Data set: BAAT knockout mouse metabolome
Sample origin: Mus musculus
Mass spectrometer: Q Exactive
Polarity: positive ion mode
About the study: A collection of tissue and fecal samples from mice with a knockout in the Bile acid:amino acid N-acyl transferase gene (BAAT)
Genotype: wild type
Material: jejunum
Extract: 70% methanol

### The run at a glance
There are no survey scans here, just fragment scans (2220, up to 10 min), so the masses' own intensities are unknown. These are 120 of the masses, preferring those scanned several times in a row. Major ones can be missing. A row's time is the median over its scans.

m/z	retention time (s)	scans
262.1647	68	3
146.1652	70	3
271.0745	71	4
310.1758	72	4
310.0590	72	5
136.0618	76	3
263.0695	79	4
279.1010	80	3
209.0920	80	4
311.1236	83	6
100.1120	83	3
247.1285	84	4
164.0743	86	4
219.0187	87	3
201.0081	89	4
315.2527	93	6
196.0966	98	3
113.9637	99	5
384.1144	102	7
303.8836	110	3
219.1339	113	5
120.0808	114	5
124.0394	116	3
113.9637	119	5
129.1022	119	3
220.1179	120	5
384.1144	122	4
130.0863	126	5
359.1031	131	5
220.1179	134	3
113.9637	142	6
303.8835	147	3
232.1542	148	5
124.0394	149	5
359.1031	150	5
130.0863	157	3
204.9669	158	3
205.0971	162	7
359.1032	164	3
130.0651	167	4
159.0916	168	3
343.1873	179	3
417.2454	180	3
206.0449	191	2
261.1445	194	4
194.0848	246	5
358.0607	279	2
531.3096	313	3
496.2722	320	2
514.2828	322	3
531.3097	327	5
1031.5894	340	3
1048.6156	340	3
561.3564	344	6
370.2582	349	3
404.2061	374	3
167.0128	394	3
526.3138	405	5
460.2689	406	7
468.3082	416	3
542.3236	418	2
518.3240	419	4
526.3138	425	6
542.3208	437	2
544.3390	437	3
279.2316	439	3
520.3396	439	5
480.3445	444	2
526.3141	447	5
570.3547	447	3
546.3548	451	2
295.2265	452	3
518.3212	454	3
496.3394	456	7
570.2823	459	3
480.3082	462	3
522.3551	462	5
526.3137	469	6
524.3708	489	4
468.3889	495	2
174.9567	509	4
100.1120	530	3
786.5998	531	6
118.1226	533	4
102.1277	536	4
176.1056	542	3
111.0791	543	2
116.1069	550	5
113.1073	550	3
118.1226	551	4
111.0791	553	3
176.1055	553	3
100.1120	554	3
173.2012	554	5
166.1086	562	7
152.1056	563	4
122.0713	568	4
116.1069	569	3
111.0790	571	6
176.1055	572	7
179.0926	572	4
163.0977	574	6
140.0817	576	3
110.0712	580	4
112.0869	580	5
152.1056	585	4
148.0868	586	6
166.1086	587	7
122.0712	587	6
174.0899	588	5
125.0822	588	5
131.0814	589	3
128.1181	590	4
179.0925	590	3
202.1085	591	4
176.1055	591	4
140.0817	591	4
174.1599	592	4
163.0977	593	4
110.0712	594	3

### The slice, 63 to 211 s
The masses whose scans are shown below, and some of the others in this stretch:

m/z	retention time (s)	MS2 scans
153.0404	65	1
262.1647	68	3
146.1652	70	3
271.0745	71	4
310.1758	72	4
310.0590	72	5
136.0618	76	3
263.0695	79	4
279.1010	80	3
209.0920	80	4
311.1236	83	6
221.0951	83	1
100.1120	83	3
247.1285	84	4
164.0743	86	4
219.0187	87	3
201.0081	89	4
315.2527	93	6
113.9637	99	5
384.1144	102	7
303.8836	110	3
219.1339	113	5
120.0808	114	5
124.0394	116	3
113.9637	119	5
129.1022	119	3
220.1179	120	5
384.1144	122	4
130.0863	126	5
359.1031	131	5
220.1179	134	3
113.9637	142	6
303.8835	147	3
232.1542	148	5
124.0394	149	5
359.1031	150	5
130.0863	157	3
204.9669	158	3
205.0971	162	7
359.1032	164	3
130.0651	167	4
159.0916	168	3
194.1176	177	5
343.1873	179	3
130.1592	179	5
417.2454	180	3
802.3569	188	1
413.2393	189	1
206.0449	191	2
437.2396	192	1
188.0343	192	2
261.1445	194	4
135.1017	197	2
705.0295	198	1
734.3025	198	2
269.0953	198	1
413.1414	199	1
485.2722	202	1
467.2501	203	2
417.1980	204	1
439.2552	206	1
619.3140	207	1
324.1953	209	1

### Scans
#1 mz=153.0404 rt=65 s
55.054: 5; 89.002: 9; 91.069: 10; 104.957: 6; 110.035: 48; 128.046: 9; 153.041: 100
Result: C5H5N4O2+; most likely C5H4N4O2 as [M+H]+. No structure assigned.
Peak assignments:
  110.035: C4H4N3O+ loss of HNCO
  153.041: C5H5N4O2+ (precursor)
Candidates for C5H4N4O2 [M+H]+, with the chance of each:
  0.48 Oxypurinol, O=c1nc2[nH][nH]cc-2c(=O)[nH]1
  0.52 none of these

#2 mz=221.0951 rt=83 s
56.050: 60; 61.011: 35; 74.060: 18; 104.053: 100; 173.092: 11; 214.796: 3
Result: C8H17N2O3S+; most likely C8H16N2O3S as [M+H]+. No structure assigned. Class: Carboxylic acids and derivatives.
Peak assignments:
  56.050: C3H6N+ loss of C5H11NO3S
  61.011: C2H5S+ loss of C6H12N2O3
  74.060: C3H8NO+ loss of C5H9NO2S
  104.053: C4H10NS+ loss of C4H7NO3
  173.092: C7H13N2O3+ loss of CH4S
Candidates for C8H16N2O3S [M+H]+, with the chance of each:
  0.43 H-Met-Ala-OH, CSCCC(N)C(=O)NC(C)C(=O)O
  0.21 Alanyl-methionine, CSCCC(NC(=O)C(C)N)C(=O)O
  0.36 none of these

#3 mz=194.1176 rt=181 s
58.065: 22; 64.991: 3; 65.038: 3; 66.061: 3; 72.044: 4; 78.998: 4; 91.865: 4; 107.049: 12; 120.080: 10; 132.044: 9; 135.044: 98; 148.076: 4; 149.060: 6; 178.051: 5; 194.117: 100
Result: Tentatively (4-carboxyphenyl)methyl-trimethylazanium, C[N+](C)(C)Cc1ccc(C(=O)O)cc1 (C11H16NO2, [M]+).
Peak assignments:
  58.065: C3H8N+ loss of C8H8O2
  107.049: C7H7O+ loss of C4H9NO
  120.080: C8H10N+ loss of C3H6O2
  132.044: C8H6NO+
  135.044: C8H7O2+ loss of C3H9N
  148.076: C9H10NO+ loss of C2H6O
  149.060: C9H9O2+ loss of C2H7N
  194.117: C11H16NO2+ (precursor)
Candidates for C11H16NO2 [M]+, with the chance of each:
  0.55 (4-carboxyphenyl)methyl-trimethylazanium, C[N+](C)(C)Cc1ccc(C(=O)O)cc1
  0.06 (3-carboxyphenyl)methyl-trimethylazanium, C[N+](C)(C)Cc1cccc(C(=O)O)c1
  0.39 none of these

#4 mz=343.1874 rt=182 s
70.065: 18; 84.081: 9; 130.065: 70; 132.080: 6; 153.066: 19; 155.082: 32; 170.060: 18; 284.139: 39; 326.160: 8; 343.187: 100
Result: [M+H]+ of C17H22N6O2; a weak lead is NC(N)=NCCCC1NC(=O)C(Cc2c[nH]c3ccccc23)NC1=O or something close to it. Class: Indoles and derivatives.
Peak assignments:
  70.065: C4H8N+
  84.081: C5H10N+
  130.065: C9H8N+
  132.080: C9H10N+
  153.066: C7H9N2O2+ loss of C10H14N4
  155.082: C7H11N2O2+ loss of C10H12N4
  170.060: C11H8NO+ loss of C6H15N5O
  284.139: C16H18N3O2+ loss of CH5N3
  326.160: C17H20N5O2+ loss of NH3
  343.187: C17H23N6O2+ (precursor)

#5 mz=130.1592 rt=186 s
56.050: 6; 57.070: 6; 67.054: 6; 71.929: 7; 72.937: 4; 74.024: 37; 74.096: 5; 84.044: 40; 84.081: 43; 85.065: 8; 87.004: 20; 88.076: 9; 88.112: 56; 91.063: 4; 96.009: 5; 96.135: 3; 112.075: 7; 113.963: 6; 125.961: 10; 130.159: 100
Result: Best ion formula, uncertain: C8H20N+.

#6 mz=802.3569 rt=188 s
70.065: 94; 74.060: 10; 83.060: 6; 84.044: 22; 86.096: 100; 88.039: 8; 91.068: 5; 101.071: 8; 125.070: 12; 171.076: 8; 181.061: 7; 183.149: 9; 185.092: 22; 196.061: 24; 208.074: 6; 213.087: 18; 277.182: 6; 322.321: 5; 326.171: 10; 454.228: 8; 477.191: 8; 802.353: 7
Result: Best ion formula, uncertain: C32H52N9O15+. Class: Polypeptides.
Peak assignments:
  70.065: C4H8N+
  74.060: C3H8NO+
  83.060: C4H7N2+
  84.044: C4H6NO+
  86.096: C5H12N+
  88.039: C3H6NO2+
  101.071: C4H9N2O+
  125.070: C6H9N2O+
  171.076: C7H11N2O3+
  181.061: C8H9N2O3+
  183.149: C10H19N2O+
  185.092: C8H13N2O3+
  213.087: C9H13N2O4+
  322.321: C20H40N3+
  454.228: C19H36NO11+
  477.191: C16H33N2O14+
  802.353: C32H52N9O15+ (precursor)
Candidates for C32H51N9O15 [M+H]+, with the chance of each:
  0.12 CCC(C)C(NC(=O)C1CCCN1C(=O)C(N)CC(=O)O)C(=O)NC(CCC(N)=O)C(=O)NC(CC(N)=O)C(=O)NC(C(=O)NC(CC(=O)O)C(=O)O)C(C)O (in silico)
  0.88 none of these

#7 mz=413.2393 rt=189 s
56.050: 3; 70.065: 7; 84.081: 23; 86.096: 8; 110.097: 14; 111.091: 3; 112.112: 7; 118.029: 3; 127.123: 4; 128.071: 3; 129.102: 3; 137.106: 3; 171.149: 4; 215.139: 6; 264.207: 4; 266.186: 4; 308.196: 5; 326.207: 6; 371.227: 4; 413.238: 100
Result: Best ion formula, uncertain: C19H33N4O6+.
Peak assignments:
  56.050: C3H6N+
  70.065: C4H8N+
  84.081: C5H10N+
  86.096: C5H12N+
  110.097: C7H12N+
  111.091: C6H11N2+
  112.112: C7H14N+
  118.029: C7H4NO+
  127.123: C7H15N2+
  128.071: C6H10NO2+
  129.102: C6H13N2O+
  137.106: C8H13N2+
  171.149: C9H19N2O+
  215.139: C10H19N2O3+ loss of C9H14N2O3
  264.207: C15H26N3O+ loss of C4H7NO5
  266.186: C14H24N3O2+ loss of C5H9NO4
  308.196: C16H26N3O3+ loss of C3H7NO3
  326.207: C16H28N3O4+ loss of C3H5NO2
  413.238: C19H33N4O6+ (precursor)

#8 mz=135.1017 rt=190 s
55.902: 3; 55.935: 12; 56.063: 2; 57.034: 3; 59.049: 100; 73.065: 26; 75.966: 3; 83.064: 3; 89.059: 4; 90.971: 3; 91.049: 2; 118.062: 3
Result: [M+H]+ of C6H14O3, probably Diglyme, COCCOCCOC.
Peak assignments:
  59.049: C3H7O+ loss of C3H8O2
  73.065: C4H9O+ loss of C2H6O2
  89.059: C4H9O2+ loss of C2H6O
Candidates for C6H14O3 [M+H]+, with the chance of each:
  0.72 Diglyme, COCCOCCOC
  0.28 none of these

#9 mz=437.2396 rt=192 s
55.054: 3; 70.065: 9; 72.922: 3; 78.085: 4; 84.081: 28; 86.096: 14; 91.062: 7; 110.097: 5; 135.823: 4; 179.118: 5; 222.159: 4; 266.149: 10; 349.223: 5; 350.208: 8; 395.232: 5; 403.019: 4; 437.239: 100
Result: By mass alone: 110.097 C7H12N+, 86.096 C5H12N+, 84.081 C5H10N+, 70.065 C4H8N+, 55.054 C4H7+. Possible markers: 86.096 (leucine or isoleucine immonium), 84.081 (lysine or pipecolate immonium), 70.065 (proline immonium).

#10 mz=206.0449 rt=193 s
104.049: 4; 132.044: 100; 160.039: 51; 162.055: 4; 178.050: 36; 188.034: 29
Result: Tentatively xanthurenic acid, O=C(O)c1cc(O)c2cccc(O)c2n1 (C10H7NO4, [M+H]+).
Peak assignments:
  132.044: C8H6NO+ loss of C2H2O3
  160.039: C9H6NO2+ loss of CH2O2
  178.050: C9H8NO3+ loss of CO
  188.034: C10H6NO3+ loss of H2O
Candidates for C10H7NO4 [M+H]+, with the chance of each:
  0.64 xanthurenic acid, O=C(O)c1cc(O)c2cccc(O)c2n1
  0.36 none of these

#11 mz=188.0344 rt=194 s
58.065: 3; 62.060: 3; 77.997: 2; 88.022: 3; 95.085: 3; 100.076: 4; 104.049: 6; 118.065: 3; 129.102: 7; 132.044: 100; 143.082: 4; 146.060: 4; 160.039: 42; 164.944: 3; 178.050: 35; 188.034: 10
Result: Elutes with scan 10, and the two masses fit one molecule, C10H7NO4, as [M+H]+ there and [M+H-H2O]+ here. From this scan alone: Reads as calcium adduct ion (CaC4H10N3O3+).

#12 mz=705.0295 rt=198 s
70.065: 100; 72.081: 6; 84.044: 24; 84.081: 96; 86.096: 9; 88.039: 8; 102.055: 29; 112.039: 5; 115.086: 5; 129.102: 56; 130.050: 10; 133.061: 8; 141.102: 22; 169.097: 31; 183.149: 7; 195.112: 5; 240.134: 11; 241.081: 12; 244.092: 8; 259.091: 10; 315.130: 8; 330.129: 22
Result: By mass alone: 169.097 C8H13N2O2+, 141.102 C7H13N2O+, 130.050 C5H8NO3+, 129.102 C6H13N2O+, 112.039 C5H6NO2+, 102.055 C4H8NO2+, 88.039 C3H6NO2+, 86.096 C5H12N+, 84.081 C5H10N+, 84.044 C4H6NO+, 72.081 C4H10N+, 70.065 C4H8N+. Possible markers: 84.081 (lysine or pipecolate immonium), 84.044 (glutamate or glutamine fragment), 70.065 (proline immonium).

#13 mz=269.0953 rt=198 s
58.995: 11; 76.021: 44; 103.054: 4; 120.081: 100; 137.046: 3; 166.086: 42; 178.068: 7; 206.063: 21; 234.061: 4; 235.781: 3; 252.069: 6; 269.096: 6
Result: Likely Cysteinyl-phenylalanine, NC(CS)C(=O)NC(Cc1ccccc1)C(=O)O or a close isomer (C12H16N2O3S, [M+H]+). Class: Carboxylic acids and derivatives.
Peak assignments:
  58.995: C2H3S+
  76.021: C2H6NS+ loss of C10H11NO3
  120.081: C8H10N+ loss of C4H7NO3S
  166.086: C9H12NO2+ loss of C3H5NOS
  178.068: C10H12NS+ loss of C2H5NO3
  206.063: C11H12NOS+ loss of CH5NO2
  252.069: C12H14NO3S+ loss of NH3
  269.096: C12H17N2O3S+ (precursor)

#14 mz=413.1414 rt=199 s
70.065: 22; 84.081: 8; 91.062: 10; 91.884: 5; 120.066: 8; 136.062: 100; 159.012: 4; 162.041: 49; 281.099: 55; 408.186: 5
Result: [M+H]+ of C15H20N6O8, probably N6-Threonylcarbamoyladenosine, CC(O)C(NC(=O)Nc1ncnc2c1ncn2C1OC(CO)C(O)C1O)C(=O)O. Class: Purine nucleosides.
Peak assignments:
  70.065: C4H8N+
  84.081: C5H10N+
  120.066: C4H10NO3+
  136.062: C5H6N5+ protonated adenine
  162.041: C6H4N5O+
  281.099: C10H13N6O4+ loss of C5H8O4
Candidates for C15H20N6O8 [M+H]+, with the chance of each:
  0.74 N6-Threonylcarbamoyladenosine, CC(O)C(NC(=O)Nc1ncnc2c1ncn2C1OC(CO)C(O)C1O)C(=O)O
  0.26 none of these

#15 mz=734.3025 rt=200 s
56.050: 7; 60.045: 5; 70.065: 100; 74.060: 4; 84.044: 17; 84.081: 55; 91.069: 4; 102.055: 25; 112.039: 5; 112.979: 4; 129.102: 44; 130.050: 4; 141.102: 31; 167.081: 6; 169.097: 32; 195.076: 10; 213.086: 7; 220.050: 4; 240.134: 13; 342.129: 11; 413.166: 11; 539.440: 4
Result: By mass alone: 169.097 C8H13N2O2+, 167.081 C8H11N2O2+, 141.102 C7H13N2O+, 129.102 C6H13N2O+, 112.039 C5H6NO2+, 102.055 C4H8NO2+, 84.081 C5H10N+, 84.044 C4H6NO+, 70.065 C4H8N+, 60.045 C2H6NO+, 56.050 C3H6N+. Possible markers: 84.081 (lysine or pipecolate immonium), 84.044 (glutamate or glutamine fragment), 70.065 (proline immonium).

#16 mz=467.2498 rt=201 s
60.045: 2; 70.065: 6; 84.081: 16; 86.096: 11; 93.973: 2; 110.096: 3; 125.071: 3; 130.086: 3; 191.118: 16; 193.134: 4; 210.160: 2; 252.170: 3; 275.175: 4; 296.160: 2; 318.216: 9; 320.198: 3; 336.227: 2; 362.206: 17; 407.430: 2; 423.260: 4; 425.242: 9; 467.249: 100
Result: Best ion formula, uncertain: C22H35N4O7+.
Peak assignments:
  60.045: C2H6NO+
  70.065: C4H8N+
  84.081: C5H10N+
  86.096: C5H12N+
  110.096: C7H12N+
  125.071: C6H9N2O+
  130.086: C6H12NO2+
  191.118: C11H15N2O+
  193.134: C11H17N2O+
  210.160: C11H20N3O+
  252.170: C13H22N3O2+
  275.175: C16H23N2O2+ loss of C6H12N2O5
  296.160: C14H22N3O4+ loss of C8H13NO3
  336.227: C18H30N3O3+ loss of C4H5NO4
  423.260: C21H35N4O5+ loss of CO2
  467.249: C22H35N4O7+ (precursor)
Candidates for C22H34N4O7 [M+H]+, with the chance of each:
  0.11 CC(=O)NC(CCCCN=c1ccn(CCCCC(NC(C)=O)C(=O)O)c(C)c1O)C(=O)O
  0.89 none of these

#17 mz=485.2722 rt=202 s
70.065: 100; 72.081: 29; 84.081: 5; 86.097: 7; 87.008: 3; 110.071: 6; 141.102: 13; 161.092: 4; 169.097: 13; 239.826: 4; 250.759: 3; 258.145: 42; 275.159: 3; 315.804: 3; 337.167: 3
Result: C21H37N6O7+; most likely C21H36N6O7 as [M+H]+. No structure assigned.
Peak assignments:
  70.065: C4H8N+
  72.081: C4H10N+
  84.081: C5H10N+
  86.097: C5H12N+
  110.071: C5H8N3+
  141.102: C7H13N2O+
  169.097: C8H13N2O2+
  258.145: C11H20N3O4+
Candidates for C21H36N6O7 [M+H]+, with the chance of each:
  0.18 CC(NC(=O)C(C)NC(=O)C1CCCN1C(=O)C(CCC(N)=O)NC(=O)C(N)C(C)C)C(=O)O (in silico)
  0.82 none of these

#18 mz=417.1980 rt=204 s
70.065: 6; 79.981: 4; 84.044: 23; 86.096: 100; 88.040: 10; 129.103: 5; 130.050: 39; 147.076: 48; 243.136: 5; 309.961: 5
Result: C17H29N4O8+; most likely C17H28N4O8 as [M+H]+. No structure assigned.
Peak assignments:
  70.065: C4H8N+
  84.044: C4H6NO+
  86.096: C5H12N+
  88.040: C3H6NO2+
  129.103: C6H13N2O+
  130.050: C5H8NO3+
  147.076: C5H11N2O3+

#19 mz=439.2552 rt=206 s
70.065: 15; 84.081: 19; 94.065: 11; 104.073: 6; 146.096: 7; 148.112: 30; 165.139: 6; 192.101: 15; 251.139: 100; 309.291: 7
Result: Best ion formula, uncertain: C21H35N4O6+. Another ion of the same compound would help confirm this.
Peak assignments:
  70.065: C4H8N+
  84.081: C5H10N+
  94.065: C6H8N+
  146.096: C10H12N+
  148.112: C10H14N+
  165.139: C10H17N2+
  192.101: C11H14NO2+
  251.139: C13H19N2O3+ loss of C8H16N2O3

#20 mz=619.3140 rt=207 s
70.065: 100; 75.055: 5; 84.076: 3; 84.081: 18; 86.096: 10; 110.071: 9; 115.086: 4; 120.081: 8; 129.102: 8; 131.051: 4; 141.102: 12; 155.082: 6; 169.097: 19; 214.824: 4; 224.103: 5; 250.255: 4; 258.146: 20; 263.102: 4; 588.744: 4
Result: By mass alone: 169.097 C8H13N2O2+, 141.102 C7H13N2O+, 129.102 C6H13N2O+, 120.081 C8H10N+, 110.071 C5H8N3+, 86.096 C5H12N+, 84.081 C5H10N+, 75.055 C2H7N2O+, 70.065 C4H8N+. Possible markers: 84.081 (lysine or pipecolate immonium), 70.065 (proline immonium).

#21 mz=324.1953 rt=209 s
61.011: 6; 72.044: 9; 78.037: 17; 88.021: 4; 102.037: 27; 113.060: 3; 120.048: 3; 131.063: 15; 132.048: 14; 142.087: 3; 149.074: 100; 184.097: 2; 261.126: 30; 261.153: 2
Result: By mass alone: 72.044 C3H6NO+. Ranked ion formulas (unconfirmed): C13H30N3O4S+, score 0.16.

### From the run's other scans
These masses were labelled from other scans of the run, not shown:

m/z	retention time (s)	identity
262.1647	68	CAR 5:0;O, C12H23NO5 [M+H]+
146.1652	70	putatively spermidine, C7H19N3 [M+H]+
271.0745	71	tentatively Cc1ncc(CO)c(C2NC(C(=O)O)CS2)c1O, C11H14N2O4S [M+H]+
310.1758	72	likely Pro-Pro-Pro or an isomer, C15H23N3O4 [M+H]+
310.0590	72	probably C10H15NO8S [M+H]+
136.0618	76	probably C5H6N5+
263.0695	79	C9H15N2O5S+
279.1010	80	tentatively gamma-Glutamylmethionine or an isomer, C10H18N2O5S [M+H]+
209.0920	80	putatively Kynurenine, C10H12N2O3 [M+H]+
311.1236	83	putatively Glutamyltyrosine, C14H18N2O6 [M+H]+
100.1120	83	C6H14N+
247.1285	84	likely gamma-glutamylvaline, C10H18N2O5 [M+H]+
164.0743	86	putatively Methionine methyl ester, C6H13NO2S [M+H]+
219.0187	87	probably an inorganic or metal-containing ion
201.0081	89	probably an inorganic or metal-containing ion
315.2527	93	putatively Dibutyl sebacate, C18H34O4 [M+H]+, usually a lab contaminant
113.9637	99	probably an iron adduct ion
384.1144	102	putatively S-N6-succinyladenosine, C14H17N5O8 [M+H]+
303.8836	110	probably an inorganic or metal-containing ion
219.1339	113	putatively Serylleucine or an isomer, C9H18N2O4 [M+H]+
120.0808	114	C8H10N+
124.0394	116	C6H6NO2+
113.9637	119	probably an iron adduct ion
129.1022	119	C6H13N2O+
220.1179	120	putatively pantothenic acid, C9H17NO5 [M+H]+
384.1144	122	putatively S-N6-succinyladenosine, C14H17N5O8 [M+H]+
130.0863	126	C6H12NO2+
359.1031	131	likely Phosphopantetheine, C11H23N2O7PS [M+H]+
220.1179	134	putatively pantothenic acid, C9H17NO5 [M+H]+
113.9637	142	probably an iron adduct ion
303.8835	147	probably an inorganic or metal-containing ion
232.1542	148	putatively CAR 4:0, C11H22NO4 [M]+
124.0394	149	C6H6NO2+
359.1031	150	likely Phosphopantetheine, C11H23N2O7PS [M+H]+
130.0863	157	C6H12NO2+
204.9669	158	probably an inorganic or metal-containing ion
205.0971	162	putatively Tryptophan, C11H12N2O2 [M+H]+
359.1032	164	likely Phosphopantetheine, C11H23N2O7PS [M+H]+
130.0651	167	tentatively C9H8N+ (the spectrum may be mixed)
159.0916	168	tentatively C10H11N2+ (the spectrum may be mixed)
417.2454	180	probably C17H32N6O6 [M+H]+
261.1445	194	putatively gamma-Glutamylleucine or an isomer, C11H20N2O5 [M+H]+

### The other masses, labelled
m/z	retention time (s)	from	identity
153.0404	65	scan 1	probably C5H4N4O2 [M+H]+
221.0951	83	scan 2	probably C8H16N2O3S [M+H]+
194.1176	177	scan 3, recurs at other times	tentatively (4-carboxyphenyl)methyl-trimethylazanium, C11H16NO2 [M]+, usually a lab contaminant (perhaps background, or a peak's tail)
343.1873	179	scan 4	tentatively NC(N)=NCCCC1NC(=O)C(Cc2c[nH]c3ccccc23)NC1=O or an isomer, C17H22N6O2 [M+H]+
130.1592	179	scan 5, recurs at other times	tentatively C8H20N+ (perhaps background, or a peak's tail)
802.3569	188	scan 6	tentatively C32H52N9O15+
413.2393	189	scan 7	tentatively C19H33N4O6+
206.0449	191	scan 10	tentatively xanthurenic acid, C10H7NO4 [M+H]+
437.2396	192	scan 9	unassigned
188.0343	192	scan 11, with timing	probably [M+H-H2O]+ of the molecule that gives 206.0449 (tentatively xanthurenic acid)
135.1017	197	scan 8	likely Diglyme, C6H14O3 [M+H]+, usually a lab contaminant
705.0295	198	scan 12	unassigned
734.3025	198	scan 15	unassigned
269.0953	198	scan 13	likely Cysteinyl-phenylalanine or an isomer, C12H16N2O3S [M+H]+
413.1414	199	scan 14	likely N6-Threonylcarbamoyladenosine, C15H20N6O8 [M+H]+
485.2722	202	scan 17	probably C21H36N6O7 [M+H]+
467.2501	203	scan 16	tentatively C22H35N4O7+
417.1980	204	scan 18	probably C17H28N4O8 [M+H]+
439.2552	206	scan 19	tentatively C21H35N4O6+
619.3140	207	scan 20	unassigned
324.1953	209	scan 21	unassigned

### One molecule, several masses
- At 191 s, 2 masses probably come from one molecule, tentatively xanthurenic acid (C10H7NO4): 206.0449 [M+H]+ and 188.0343 [M+H-H2O]+.